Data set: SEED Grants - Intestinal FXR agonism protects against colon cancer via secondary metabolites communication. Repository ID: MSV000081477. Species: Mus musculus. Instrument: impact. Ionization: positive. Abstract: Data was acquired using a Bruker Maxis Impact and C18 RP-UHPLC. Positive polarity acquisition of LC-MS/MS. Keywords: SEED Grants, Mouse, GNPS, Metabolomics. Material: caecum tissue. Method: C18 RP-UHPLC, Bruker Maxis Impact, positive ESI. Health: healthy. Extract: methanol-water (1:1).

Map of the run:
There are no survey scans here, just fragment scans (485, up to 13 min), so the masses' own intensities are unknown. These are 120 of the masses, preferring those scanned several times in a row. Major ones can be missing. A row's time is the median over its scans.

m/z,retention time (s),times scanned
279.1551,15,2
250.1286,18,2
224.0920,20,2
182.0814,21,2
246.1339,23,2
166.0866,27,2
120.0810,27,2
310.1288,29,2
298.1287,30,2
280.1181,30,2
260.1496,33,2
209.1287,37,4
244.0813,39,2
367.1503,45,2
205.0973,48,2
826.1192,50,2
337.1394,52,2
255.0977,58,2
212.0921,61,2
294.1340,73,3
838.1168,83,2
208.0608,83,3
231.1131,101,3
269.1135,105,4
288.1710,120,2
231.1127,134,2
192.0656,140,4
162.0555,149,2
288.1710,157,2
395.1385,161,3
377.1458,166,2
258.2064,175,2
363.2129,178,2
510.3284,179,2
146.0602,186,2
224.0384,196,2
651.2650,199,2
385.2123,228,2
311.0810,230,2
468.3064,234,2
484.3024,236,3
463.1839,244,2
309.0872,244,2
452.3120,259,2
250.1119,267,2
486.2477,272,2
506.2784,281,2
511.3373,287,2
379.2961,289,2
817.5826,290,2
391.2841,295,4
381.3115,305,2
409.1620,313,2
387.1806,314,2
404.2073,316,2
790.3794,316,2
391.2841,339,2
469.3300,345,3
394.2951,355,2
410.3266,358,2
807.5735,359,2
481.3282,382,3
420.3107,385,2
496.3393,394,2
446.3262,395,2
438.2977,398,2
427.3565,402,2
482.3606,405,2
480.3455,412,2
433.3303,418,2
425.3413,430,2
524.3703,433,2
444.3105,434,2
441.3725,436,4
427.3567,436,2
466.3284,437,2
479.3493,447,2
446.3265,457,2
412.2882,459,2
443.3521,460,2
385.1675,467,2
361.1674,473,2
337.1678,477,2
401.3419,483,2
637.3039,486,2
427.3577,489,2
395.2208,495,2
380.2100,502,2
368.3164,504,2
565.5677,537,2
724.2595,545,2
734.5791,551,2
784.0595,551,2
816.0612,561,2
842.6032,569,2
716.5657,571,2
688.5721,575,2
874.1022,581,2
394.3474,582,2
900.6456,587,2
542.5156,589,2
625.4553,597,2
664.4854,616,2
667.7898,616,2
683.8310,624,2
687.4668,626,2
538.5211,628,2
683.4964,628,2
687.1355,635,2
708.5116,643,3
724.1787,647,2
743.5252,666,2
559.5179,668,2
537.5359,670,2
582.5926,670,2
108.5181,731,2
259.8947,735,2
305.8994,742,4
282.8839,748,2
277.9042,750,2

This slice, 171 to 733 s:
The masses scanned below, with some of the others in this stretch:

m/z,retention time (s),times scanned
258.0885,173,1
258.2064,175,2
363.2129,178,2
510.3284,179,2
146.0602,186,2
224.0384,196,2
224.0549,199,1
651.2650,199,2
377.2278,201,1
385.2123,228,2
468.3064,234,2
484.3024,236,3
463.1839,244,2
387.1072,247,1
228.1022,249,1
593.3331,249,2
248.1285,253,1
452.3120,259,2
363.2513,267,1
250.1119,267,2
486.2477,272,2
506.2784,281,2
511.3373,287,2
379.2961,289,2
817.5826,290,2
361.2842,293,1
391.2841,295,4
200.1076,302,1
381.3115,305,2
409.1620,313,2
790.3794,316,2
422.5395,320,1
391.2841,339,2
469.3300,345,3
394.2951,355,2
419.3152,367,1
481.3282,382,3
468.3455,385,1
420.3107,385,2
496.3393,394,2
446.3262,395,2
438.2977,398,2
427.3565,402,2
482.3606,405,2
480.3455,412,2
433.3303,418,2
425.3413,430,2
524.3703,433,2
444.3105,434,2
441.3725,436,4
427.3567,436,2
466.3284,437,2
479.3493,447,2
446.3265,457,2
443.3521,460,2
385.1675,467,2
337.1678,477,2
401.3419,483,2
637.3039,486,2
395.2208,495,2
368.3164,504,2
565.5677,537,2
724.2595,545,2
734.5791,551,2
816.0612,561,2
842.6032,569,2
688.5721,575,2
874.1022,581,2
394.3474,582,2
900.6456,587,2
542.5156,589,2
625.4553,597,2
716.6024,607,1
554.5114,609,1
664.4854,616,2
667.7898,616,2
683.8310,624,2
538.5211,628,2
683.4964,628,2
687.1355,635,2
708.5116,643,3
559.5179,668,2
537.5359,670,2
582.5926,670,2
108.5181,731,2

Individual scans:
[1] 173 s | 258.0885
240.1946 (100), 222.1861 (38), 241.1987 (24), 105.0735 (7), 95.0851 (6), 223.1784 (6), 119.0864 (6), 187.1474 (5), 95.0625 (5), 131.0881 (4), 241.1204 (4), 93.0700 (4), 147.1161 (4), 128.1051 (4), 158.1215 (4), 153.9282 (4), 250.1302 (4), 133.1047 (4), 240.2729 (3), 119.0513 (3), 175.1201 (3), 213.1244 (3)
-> Low-mass fragments fit 119.0864 C9H11+, 95.0851 C7H11+.

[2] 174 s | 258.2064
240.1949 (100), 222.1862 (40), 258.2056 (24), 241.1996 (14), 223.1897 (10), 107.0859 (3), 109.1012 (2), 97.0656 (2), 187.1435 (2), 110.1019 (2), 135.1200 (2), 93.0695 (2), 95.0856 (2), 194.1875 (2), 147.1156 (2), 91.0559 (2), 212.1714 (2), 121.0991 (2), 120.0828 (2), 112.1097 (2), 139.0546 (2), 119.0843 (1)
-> The ion is C14H28NO3+. This scan alone may not settle the call.

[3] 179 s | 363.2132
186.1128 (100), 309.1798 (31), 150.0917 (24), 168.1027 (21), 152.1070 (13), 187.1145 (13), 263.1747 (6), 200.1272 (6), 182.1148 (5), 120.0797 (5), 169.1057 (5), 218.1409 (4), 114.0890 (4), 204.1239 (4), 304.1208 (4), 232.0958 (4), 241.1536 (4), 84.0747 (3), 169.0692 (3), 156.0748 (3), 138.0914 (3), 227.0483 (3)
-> Likely formula C16H30N2O7 ([M+H]+, ion C16H31N2O7+).
Assigned peaks: m/z 150.0917 C9H12NO+ | m/z 152.1070 C9H14NO+ | m/z 168.1027 C9H14NO2+ | m/z 186.1128 C9H16NO3+ | m/z 204.1239 C9H18NO4+ | m/z 263.1747 C15H23N2O2+

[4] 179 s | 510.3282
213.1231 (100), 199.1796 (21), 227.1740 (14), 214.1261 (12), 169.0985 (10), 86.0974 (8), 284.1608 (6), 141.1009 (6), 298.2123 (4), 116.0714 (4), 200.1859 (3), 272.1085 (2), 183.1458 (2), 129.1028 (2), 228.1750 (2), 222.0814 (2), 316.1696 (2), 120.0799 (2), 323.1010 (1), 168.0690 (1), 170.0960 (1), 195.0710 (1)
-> Likely formula C25H43N5O6 ([M+H]+, ion C25H44N5O6+).
Assigned peaks: m/z 86.0974 C5H12N+ | m/z 169.0985 C8H13N2O2+ | m/z 213.1231 C10H17N2O3+ | m/z 284.1608 C13H22N3O4+

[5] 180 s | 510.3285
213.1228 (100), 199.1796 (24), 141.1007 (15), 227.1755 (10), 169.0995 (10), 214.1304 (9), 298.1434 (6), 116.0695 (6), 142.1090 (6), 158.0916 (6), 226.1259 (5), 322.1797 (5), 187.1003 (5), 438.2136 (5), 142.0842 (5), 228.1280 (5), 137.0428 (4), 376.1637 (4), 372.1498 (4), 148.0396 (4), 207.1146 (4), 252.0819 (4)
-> Best ion formula, uncertain: C25H44N5O6+.
Chance of each structure for C25H43N5O6 [M+H]+: 0.12 CC(C)CC(N)C(=O)NC(CC(C)C)C(=O)NC(C)C(=O)N1CCCC1C(=O)N1CCCC1C(=O)O (in silico) | 0.05 CC(C)CC(N)C(=O)NC(C)C(=O)NC(CC(C)C)C(=O)N1CCCC1C(=O)N1CCCC1C(=O)O | 0.83 other
Assigned peaks: m/z 142.1090 C5H12N5+ | m/z 214.1304 C8H16N5O2+ | m/z 227.1755 C12H23N2O2+

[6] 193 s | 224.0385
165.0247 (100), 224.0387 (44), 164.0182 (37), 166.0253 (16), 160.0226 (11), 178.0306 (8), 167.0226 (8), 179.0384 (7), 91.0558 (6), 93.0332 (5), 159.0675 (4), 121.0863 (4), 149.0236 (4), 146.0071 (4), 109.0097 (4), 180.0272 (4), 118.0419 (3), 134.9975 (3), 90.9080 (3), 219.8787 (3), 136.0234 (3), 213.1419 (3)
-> Likely formula C10H9NO3S ([M+H]+, ion C10H10NO3S+). This scan alone may not settle the call.
Assigned peaks: m/z 93.0332 C6H5O+ | m/z 160.0226 C9H6NS+ | m/z 165.0247 C8H7NOS+• | m/z 224.0387 precursor

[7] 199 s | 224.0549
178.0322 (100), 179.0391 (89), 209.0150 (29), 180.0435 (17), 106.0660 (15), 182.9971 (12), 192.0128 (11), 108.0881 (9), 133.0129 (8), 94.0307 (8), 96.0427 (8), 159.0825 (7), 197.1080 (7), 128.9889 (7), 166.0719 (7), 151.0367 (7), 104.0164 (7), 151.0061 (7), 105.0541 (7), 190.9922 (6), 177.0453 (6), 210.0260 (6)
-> Low-mass fragments fit 106.0660 C7H8N+.

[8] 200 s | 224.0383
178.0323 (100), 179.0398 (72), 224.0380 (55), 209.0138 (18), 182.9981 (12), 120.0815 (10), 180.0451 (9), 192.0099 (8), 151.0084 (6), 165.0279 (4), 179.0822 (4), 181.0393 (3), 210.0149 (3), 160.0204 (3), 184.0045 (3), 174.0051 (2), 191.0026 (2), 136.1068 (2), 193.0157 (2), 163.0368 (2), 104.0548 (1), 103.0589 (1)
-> Likely formula C10H9NO3S ([M+H]+, ion C10H10NO3S+).
Assigned peaks: m/z 120.0815 C8H10N+ | m/z 178.0323 C9H8NOS+ | m/z 179.0398 C9H9NOS+• | m/z 182.9981 C7H5NO3S+• | m/z 209.0138 C9H7NO3S+• | m/z 224.0380 precursor

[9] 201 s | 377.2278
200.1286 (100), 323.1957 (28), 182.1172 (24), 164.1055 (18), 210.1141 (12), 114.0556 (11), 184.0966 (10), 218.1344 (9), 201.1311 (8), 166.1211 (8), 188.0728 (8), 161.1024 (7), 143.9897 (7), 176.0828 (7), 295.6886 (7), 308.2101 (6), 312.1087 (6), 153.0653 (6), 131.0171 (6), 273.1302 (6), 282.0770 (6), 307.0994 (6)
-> Likely formula C17H32N2O7 ([M+H]+, ion C17H33N2O7+). This scan alone may not settle the call.
Assigned peaks: m/z 114.0556 C5H8NO2+ | m/z 153.0653 C7H9N2O2+ | m/z 182.1172 C10H16NO2+ | m/z 184.0966 C9H14NO3+ | m/z 200.1286 C10H18NO3+ | m/z 323.1957 C17H27N2O4+

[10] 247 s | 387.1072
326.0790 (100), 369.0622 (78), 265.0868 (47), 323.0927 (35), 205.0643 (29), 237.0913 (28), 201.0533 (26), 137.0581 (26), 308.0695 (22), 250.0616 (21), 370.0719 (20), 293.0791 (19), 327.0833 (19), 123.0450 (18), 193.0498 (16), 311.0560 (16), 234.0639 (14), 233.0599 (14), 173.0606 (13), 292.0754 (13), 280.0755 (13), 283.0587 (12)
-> Likely formula C20H18O8 ([M+H]+, ion C20H19O8+).
Chance of each structure for C20H18O8 [M+H]+: 0.30 DCA-CC, COc1cc(C2Oc3c(OC)cc(C=CC(=O)O)cc3C2C(=O)O)ccc1O | 0.10 COc1cc(C=C(C(=O)O)C(=Cc2ccc(O)c(OC)c2)C(=O)O)ccc1O | 0.08 8,5'-Diferulic acid, COc1cc(C=C(C(=O)O)c2cc(C=CC(=O)O)cc(OC)c2O)ccc1O | 0.07 COc1cc(C=C(C(=O)O)c2c(C=CC(=O)O)ccc(OC)c2O)ccc1O | 0.03 3,4-bis(4-hydroxy-3-methoxyphenyl)hexa-2,4-dienedioic acid, COc1cc(C(=CC(=O)O)C(=CC(=O)O)c2ccc(O)c(OC)c2)ccc1O | 0.42 other
Assigned peaks: m/z 123.0450 C7H7O2+ | m/z 173.0606 C11H9O2+ | m/z 193.0498 C10H9O4+ | m/z 205.0643 C15H9O+ | m/z 233.0599 C16H9O2+ | m/z 237.0913 C16H13O2+ | m/z 265.0868 C17H13O3+ | m/z 308.0695 C18H12O5+• | m/z 311.0560 C17H11O6+ | m/z 323.0927 C19H15O5+ | m/z 326.0790 C18H14O6+•

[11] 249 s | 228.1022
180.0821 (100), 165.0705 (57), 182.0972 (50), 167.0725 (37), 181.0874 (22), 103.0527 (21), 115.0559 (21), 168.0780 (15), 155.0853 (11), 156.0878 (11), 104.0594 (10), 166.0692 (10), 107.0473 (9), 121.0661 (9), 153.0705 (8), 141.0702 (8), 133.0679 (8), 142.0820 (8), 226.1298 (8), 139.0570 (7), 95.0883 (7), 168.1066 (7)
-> Best ion formula, uncertain: C14H14NO2+. This spectrum alone may not be enough to confirm it.
Assigned peaks: m/z 141.0702 C11H9+ | m/z 153.0705 C12H9+ | m/z 155.0853 C12H11+ | m/z 165.0705 C13H9+ | m/z 167.0725 C12H9N+• | m/z 180.0821 C13H10N+ | m/z 182.0972 C13H12N+

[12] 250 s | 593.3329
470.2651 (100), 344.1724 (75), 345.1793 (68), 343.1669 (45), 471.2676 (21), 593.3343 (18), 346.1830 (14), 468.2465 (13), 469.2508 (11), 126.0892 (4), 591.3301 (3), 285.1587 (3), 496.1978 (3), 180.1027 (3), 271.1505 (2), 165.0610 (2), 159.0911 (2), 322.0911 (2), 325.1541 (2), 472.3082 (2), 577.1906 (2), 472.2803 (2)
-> Likely formula C33H44N4O6 ([M+H]+, ion C33H45N4O6+). Class: Tetrapyrroles and derivatives.
Chance of each structure for C33H44N4O6 [M+H]+: 0.49 Urobilinogen, CCC1=C(C)C(Cc2[nH]c(Cc3[nH]c(CC4NC(=O)C(C)=C4CC)c(C)c3CCC(=O)O)c(CCC(=O)O)c2C)NC1=O | 0.03 CCC1=C(C)C(Cc2[nH]c(Cc3[nH]c(CC4NC(=O)C(CC)=C4C)c(C)c3CCC(=O)O)c(CCC(=O)O)c2C)NC1=O | 0.03 CCC=C(C)C(Cc1[nH]c(C=C2N=C(CC3NC(=O)C(C)=C3CC)C(C)=C2CCC(=O)O)c(CCC(=O)O)c1C)NC=O | 0.45 other
Assigned peaks: m/z 343.1669 C19H23N2O4+ | m/z 344.1724 C19H24N2O4+• | m/z 345.1793 C14H25N4O6+ | m/z 469.2508 C30H33N2O3+ | m/z 470.2651 C26H36N3O5+

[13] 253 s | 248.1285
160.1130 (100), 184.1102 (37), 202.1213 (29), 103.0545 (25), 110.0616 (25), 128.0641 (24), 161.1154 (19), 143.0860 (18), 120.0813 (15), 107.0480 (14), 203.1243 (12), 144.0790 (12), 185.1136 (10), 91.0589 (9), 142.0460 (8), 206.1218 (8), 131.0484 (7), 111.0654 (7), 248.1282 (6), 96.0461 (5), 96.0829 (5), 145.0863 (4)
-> Likely formula C14H17NO3 ([M+H]+, ion C14H18NO3+). Class: Carboxylic acids and derivatives. This scan alone may not settle the call.
Chance of each structure for C14H17NO3 [M+H]+: 0.39 2-(4-oxopent-2-en-2-ylamino)-3-phenylpropanoic acid, CC(=O)C=C(C)NC(Cc1ccccc1)C(=O)O | 0.61 other
Assigned peaks: m/z 103.0545 C8H7+ | m/z 120.0813 C8H10N+ | m/z 131.0484 C9H7O+ | m/z 143.0860 C11H11+ | m/z 145.0863 C7H13O3+ | m/z 160.1130 C11H14N+ | m/z 248.1282 precursor

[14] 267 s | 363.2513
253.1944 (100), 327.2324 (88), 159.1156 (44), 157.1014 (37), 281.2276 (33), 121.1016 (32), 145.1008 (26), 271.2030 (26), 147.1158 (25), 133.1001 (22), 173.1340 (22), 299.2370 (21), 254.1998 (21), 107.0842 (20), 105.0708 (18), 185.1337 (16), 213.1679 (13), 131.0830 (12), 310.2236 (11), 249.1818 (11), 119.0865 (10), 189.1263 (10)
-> The ion is C22H35O4+.
Chance of each structure for C22H34O4 [M+H]+: 0.12 CC1C(=O)OC2CC3C4CCC5CC(O)C(O)CC5(C)C4CCC3(C)C21 | 0.04 CC(C(=O)O)C1CCC2C3CCC4CC(O)CCC4(C)C3C(=O)CC12C | 0.84 other
Assigned peaks: m/z 105.0708 C8H9+ | m/z 119.0865 C9H11+ | m/z 121.1016 C9H13+ | m/z 145.1008 C11H13+ | m/z 157.1014 C12H13+ | m/z 185.1337 C14H17+ | m/z 253.1944 C19H25+ | m/z 281.2276 C21H29+ | m/z 299.2370 C21H31O+ | m/z 327.2324 C22H31O2+

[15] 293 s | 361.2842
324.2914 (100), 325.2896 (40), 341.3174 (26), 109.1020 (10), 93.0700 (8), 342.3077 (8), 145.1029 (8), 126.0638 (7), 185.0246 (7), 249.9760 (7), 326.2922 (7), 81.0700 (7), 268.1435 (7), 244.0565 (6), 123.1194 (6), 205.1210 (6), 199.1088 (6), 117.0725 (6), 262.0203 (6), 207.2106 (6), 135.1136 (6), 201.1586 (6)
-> Low-mass fragments fit 109.1020 C8H13+, 93.0700 C7H9+, 81.0700 C6H9+.

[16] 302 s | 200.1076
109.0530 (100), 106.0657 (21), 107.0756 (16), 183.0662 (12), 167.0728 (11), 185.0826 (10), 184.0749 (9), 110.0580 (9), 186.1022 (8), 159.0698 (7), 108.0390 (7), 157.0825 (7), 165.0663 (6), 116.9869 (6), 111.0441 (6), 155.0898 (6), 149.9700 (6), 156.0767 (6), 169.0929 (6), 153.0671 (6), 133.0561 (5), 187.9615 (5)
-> Likely formula C13H13NO ([M+H]+, ion C13H14NO+).
Chance of each structure for C13H13NO [M+H]+: 0.18 3-(4-methylanilino)phenol, Cc1ccc(Nc2cccc(O)c2)cc1 | 0.07 3-(2-methylanilino)phenol, Cc1ccccc1Nc1cccc(O)c1 | 0.07 p-(p-Toluidino)phenol, Cc1ccc(Nc2ccc(O)cc2)cc1 | 0.68 other
Assigned peaks: m/z 106.0657 C7H8N+ | m/z 109.0530 C6H7NO+• | m/z 167.0728 C12H9N+•

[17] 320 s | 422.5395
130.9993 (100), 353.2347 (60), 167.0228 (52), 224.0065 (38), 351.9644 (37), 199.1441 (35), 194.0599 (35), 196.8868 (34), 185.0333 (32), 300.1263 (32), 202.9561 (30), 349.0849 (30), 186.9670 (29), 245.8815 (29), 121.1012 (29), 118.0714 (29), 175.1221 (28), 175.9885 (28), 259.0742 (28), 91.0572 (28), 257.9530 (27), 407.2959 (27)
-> Low-mass fragments fit 121.1012 C9H13+.

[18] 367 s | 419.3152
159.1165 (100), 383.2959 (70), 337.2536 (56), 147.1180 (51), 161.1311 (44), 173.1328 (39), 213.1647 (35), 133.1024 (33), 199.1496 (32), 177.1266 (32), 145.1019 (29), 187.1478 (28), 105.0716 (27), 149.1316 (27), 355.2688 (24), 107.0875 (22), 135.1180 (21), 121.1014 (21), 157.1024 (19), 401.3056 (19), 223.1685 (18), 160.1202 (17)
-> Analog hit: Muricholic acid | CC(CCC(=O)O)C1CCC2C3C(O)C(O)C4CC(O)CCC4(C)C3CCC12C | [M+H-H2O]+ | delta +28.0313 | +C2H4. That gives C26H43O4+. Treat the relationship as a lead only.
Assigned peaks: m/z 121.1014 C9H13+ | m/z 133.1024 C10H13+ | m/z 135.1180 C10H15+ | m/z 145.1019 C11H13+ | m/z 147.1180 C11H15+ | m/z 157.1024 C12H13+ | m/z 159.1165 C12H15+ | m/z 173.1328 C13H17+ | m/z 187.1478 C14H19+ | m/z 199.1496 C15H19+ | m/z 213.1647 C16H21+ | m/z 337.2536 C24H33O+ | m/z 383.2959 C26H39O2+ | m/z 401.3056 C26H41O3+

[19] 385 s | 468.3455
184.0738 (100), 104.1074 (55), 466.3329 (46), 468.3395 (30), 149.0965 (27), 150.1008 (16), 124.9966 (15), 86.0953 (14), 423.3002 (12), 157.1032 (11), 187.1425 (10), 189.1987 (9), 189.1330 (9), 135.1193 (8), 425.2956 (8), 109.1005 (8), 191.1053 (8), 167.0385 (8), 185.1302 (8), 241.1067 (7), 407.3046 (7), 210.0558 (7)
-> Probably LPC O-15:0, C23H50NO6P, as [M+H]+.
Assigned peaks: m/z 104.1074 C5H14NO+ | m/z 109.1005 C8H13+ | m/z 149.0965 C10H13O+ | m/z 184.0738 C5H15NO4P+

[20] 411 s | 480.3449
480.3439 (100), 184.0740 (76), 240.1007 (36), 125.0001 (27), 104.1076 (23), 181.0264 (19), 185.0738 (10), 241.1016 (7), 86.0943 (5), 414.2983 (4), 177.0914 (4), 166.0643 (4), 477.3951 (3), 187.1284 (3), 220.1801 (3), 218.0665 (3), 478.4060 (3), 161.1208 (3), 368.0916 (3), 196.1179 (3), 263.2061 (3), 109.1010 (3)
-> Likely formula C24H50NO6P ([M+H]+, ion C24H51NO6P+). Class: Glycerophospholipids.
Assigned peaks: m/z 104.1076 C5H14NO+ | m/z 125.0001 C2H6O4P+ | m/z 177.0914 C11H13O2+ | m/z 181.0264 C5H10O5P+ | m/z 184.0740 C5H15NO4P+ | m/z 240.1007 C8H19NO5P+ | m/z 414.2983 C19H45NO6P+ | m/z 480.3439 precursor

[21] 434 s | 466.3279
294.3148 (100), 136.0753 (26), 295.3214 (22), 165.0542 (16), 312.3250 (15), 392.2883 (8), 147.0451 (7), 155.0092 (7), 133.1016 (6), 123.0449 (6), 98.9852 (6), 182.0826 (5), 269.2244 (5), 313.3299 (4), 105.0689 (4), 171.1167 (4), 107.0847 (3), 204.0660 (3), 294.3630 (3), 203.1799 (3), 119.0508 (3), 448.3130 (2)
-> Tentative: LPE O-18:1 (C23H48NO6P, [M+H]+). Compound class: ether lysophosphatidylethanolamine.
Assigned peaks: m/z 294.3148 C20H40N+

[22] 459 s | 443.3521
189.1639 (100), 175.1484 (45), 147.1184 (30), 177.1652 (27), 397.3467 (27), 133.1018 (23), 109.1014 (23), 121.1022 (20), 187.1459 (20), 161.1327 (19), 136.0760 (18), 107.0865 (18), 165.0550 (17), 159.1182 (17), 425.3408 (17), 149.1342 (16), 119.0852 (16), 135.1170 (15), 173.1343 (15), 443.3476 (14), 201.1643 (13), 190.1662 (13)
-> Likely formula C29H46O3 ([M+H]+, ion C29H47O3+).
Chance of each structure for C29H46O3 [M+H]+: 0.07 CC(=O)C1CCC2(C=O)CCC3(C)C(CCC4C5(C)CCC(O)C(C)(C)C5CCC43C)C12 | 0.06 C=C(C)C1CCC2(C(=O)O)CCC3(C)C(CCC4C5(C)CC(O)C(C)(C)C5CCC43C)C12 | 0.04 CC1CCC23COC4(CCC5C6(C)CCC(O)C(C)(C)C6CCC5(C)C4(C)CC2=O)C3C1 | 0.83 other
Assigned peaks: m/z 107.0865 C8H11+ | m/z 109.1014 C8H13+ | m/z 119.0852 C9H11+ | m/z 121.1022 C9H13+ | m/z 133.1018 C10H13+ | m/z 135.1170 C10H15+ | m/z 159.1182 C12H15+ | m/z 161.1327 C12H17+ | m/z 165.0550 C9H9O3+ | m/z 175.1484 C13H19+ | m/z 189.1639 C14H21+ | m/z 201.1643 C15H21+ | m/z 397.3467 C28H45O+ | m/z 425.3408 C29H45O2+

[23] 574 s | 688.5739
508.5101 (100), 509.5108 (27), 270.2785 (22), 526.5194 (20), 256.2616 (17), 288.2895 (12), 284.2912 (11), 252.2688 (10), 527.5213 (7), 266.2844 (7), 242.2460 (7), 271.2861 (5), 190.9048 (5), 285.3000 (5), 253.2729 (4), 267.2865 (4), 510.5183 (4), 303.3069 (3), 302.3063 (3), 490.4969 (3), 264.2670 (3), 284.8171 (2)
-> Likely formula C39H77NO8 ([M+H]+, ion C39H78NO8+). Class: Sphingolipids.
Assigned peaks: m/z 252.2688 C17H34N+ | m/z 266.2844 C18H36N+ | m/z 270.2785 C17H36NO+ | m/z 288.2895 C17H38NO2+ | m/z 508.5101 C33H66NO2+ | m/z 526.5194 C33H68NO3+

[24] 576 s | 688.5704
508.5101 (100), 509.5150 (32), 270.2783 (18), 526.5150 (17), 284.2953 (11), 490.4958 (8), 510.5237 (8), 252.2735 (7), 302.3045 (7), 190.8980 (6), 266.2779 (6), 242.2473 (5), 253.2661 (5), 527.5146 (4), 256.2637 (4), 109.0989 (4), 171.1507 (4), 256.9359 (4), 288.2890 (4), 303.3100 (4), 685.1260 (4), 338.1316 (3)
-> Likely formula C39H77NO8 ([M+H]+, ion C39H78NO8+). This scan alone may not settle the call.
Assigned peaks: m/z 242.2473 C15H32NO+ | m/z 284.2953 C18H38NO+ | m/z 302.3045 C18H40NO2+ | m/z 508.5101 C33H66NO2+ | m/z 510.5237 C33H68NO2+

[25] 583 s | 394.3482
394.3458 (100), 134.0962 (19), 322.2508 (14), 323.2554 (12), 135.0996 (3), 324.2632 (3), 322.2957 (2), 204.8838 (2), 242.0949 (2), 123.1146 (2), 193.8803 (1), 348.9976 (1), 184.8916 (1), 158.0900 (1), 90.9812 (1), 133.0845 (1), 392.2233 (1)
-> The ion is C28H44N+. This scan alone may not settle the call.

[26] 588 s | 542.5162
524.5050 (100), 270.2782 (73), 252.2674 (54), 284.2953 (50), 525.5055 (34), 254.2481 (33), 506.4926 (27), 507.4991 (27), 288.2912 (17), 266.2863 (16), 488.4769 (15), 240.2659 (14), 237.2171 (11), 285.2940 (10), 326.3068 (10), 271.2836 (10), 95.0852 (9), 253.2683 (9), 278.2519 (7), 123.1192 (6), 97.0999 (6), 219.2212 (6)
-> The ion is C33H68NO4+. This scan alone may not settle the call.

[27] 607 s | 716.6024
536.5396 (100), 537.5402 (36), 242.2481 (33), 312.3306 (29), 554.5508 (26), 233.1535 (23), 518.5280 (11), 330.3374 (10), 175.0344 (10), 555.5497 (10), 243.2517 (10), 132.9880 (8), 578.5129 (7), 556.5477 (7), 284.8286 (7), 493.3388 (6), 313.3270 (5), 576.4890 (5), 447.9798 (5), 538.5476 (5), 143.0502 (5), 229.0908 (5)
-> Likely formula C41H81NO8 ([M+H]+, ion C41H82NO8+). Class: Sphingolipids.
Assigned peaks: m/z 143.0502 C10H7O+ | m/z 233.1535 C15H21O2+ | m/z 242.2481 C15H32NO+ | m/z 330.3374 C20H44NO2+ | m/z 518.5280 C35H68NO+ | m/z 536.5396 C35H70NO2+ | m/z 554.5508 C35H72NO3+ | m/z 555.5497 C39H71O+ | m/z 556.5477 C38H70NO+

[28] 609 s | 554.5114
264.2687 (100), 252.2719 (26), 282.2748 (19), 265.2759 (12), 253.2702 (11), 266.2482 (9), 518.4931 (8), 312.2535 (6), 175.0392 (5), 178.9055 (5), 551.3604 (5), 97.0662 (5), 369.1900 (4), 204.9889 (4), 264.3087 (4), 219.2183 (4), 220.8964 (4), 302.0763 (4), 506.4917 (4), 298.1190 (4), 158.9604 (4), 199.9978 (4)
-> Likely formula C34H67NO4 ([M+H]+, ion C34H68NO4+).
Assigned peaks: m/z 264.2687 C18H34N+ | m/z 266.2482 C17H32NO+ | m/z 312.2535 C18H34NO3+ | m/z 518.4931 C34H64NO2+

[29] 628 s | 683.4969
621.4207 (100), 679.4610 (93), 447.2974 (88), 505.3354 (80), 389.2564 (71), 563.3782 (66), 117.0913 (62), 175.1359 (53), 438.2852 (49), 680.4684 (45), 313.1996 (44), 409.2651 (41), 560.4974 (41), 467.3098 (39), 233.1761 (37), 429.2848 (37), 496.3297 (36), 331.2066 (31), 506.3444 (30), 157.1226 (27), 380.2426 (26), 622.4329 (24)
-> Low-mass fragments fit 157.1226 C9H17O2+, 117.0913 C6H13O2+.

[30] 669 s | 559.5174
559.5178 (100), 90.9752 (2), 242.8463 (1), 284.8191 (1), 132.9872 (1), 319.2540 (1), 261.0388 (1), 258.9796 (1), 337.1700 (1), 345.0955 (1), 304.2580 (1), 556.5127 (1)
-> The ion is C34H68N2NaO2+. This ion alone may not settle the call.

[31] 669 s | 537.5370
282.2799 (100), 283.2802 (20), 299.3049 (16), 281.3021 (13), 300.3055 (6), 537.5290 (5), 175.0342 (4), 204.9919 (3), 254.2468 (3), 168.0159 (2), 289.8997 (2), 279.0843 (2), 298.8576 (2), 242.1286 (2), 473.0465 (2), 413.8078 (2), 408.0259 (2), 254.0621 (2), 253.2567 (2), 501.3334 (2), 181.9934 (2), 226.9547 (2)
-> Likely formula C34H68N2O2 ([M+H]+, ion C34H69N2O2+). This scan alone may not settle the call.
Chance of each structure for C34H68N2O2 [M+H]+: 0.45 N-[2-(hexadecanoylamino)ethyl]hexadecanamide, CCCCCCCCCCCCCCCC(=O)NCCNC(=O)CCCCCCCCCCCCCCC | 0.55 other
Assigned peaks: m/z 282.2799 C18H36NO+ | m/z 299.3049 C18H39N2O+

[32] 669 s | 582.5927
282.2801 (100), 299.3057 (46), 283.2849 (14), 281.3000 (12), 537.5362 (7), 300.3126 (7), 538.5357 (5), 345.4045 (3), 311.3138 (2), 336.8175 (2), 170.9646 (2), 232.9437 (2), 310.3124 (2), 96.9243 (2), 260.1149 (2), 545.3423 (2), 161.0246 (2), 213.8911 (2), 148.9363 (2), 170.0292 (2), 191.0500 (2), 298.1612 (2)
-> Tentatively N-[2-(hexadecanoylamino)ethyl]octadecanamide, CCCCCCCCCCCCCCCCCC(=O)NCCNC(=O)CCCCCCCCCCCCCCC or a related isomer (C36H72N2O2, [M+NH4]+).
Assigned peaks: m/z 282.2801 C18H36NO+ | m/z 299.3057 C18H39N2O+ | m/z 537.5362 C34H69N2O2+

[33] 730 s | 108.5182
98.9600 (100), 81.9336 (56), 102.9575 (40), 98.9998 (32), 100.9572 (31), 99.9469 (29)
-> Likely inorganic or metal-containing ion.

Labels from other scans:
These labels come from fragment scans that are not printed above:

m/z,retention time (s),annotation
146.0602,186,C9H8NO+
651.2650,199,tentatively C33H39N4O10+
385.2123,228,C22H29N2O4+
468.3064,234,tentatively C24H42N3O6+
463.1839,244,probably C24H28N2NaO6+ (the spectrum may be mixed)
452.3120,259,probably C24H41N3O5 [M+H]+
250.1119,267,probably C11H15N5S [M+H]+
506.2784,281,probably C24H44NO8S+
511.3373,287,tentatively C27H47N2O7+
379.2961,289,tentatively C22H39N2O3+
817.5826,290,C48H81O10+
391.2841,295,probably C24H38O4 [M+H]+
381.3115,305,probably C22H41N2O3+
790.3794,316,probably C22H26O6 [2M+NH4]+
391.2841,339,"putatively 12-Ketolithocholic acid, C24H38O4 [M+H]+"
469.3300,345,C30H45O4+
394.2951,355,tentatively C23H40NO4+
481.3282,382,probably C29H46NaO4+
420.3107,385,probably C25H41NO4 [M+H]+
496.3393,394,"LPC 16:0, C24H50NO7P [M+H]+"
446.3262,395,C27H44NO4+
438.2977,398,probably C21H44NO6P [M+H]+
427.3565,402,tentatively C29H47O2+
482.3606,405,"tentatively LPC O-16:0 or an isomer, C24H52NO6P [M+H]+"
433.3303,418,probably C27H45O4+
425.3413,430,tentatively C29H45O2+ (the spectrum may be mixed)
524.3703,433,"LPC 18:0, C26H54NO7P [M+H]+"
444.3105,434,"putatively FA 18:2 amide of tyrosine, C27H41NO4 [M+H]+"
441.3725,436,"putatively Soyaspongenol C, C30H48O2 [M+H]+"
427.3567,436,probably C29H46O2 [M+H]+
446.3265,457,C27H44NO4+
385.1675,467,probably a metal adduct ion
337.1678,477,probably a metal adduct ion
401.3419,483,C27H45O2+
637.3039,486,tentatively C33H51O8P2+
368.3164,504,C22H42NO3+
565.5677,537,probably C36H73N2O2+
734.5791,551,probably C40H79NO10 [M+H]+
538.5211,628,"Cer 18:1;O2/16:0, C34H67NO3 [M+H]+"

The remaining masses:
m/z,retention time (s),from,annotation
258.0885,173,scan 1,unknown
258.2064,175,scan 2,probably C14H28NO3+
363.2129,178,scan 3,probably C16H30N2O7 [M+H]+
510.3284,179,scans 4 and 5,probably C25H43N5O6 [M+H]+
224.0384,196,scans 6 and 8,probably C10H9NO3S [M+H]+
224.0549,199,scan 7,unknown
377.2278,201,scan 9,probably C17H32N2O7 [M+H]+
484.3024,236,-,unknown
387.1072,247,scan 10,probably C20H18O8 [M+H]+
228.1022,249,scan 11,tentatively C14H14NO2+
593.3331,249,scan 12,probably C33H44N4O6 [M+H]+
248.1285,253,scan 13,probably C14H17NO3 [M+H]+
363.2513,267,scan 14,C22H35O4+
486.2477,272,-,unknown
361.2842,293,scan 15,unknown
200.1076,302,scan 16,probably C13H13NO [M+H]+
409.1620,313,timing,probably [M+Na]+ of the molecule that gives 790.3794 (C22H26O6)
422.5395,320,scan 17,unknown
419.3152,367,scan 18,C26H43O4+
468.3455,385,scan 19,"likely LPC O-15:0, C23H50NO6P [M+H]+"
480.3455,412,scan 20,probably C24H50NO6P [M+H]+
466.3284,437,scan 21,"tentatively LPE O-18:1 or an isomer, C23H48NO6P [M+H]+"
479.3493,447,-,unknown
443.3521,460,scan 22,probably C29H46O3 [M+H]+
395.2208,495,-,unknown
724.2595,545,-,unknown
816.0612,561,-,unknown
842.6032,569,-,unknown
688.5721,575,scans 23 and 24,probably C39H77NO8 [M+H]+
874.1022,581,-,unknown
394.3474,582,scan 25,probably C28H44N+
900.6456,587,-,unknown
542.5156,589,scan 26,probably C33H68NO4+
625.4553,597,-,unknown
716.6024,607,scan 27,probably C41H81NO8 [M+H]+
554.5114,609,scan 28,probably C34H67NO4 [M+H]+
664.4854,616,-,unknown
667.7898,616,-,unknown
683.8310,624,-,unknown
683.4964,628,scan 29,unknown
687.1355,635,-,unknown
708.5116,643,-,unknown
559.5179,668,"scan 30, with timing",probably [M+Na]+ of the molecule that gives 537.5359 (C34H68N2O2)
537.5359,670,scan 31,probably C34H68N2O2 [M+H]+
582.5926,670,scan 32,"tentatively N-[2-(hexadecanoylamino)ethyl]octadecanamide or an isomer, C36H72N2O2 [M+NH4]+, usually a lab contaminant"
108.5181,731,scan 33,probably an inorganic or metal-containing ion

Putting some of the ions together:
- At 316 s, 2 masses probably come from one molecule, C22H26O6: 790.3794 [2M+NH4]+ and 409.1620 [M+Na]+.
- At 670 s, 2 masses probably come from one molecule, C34H68N2O2: 537.5359 [M+H]+ and 559.5179 [M+Na]+.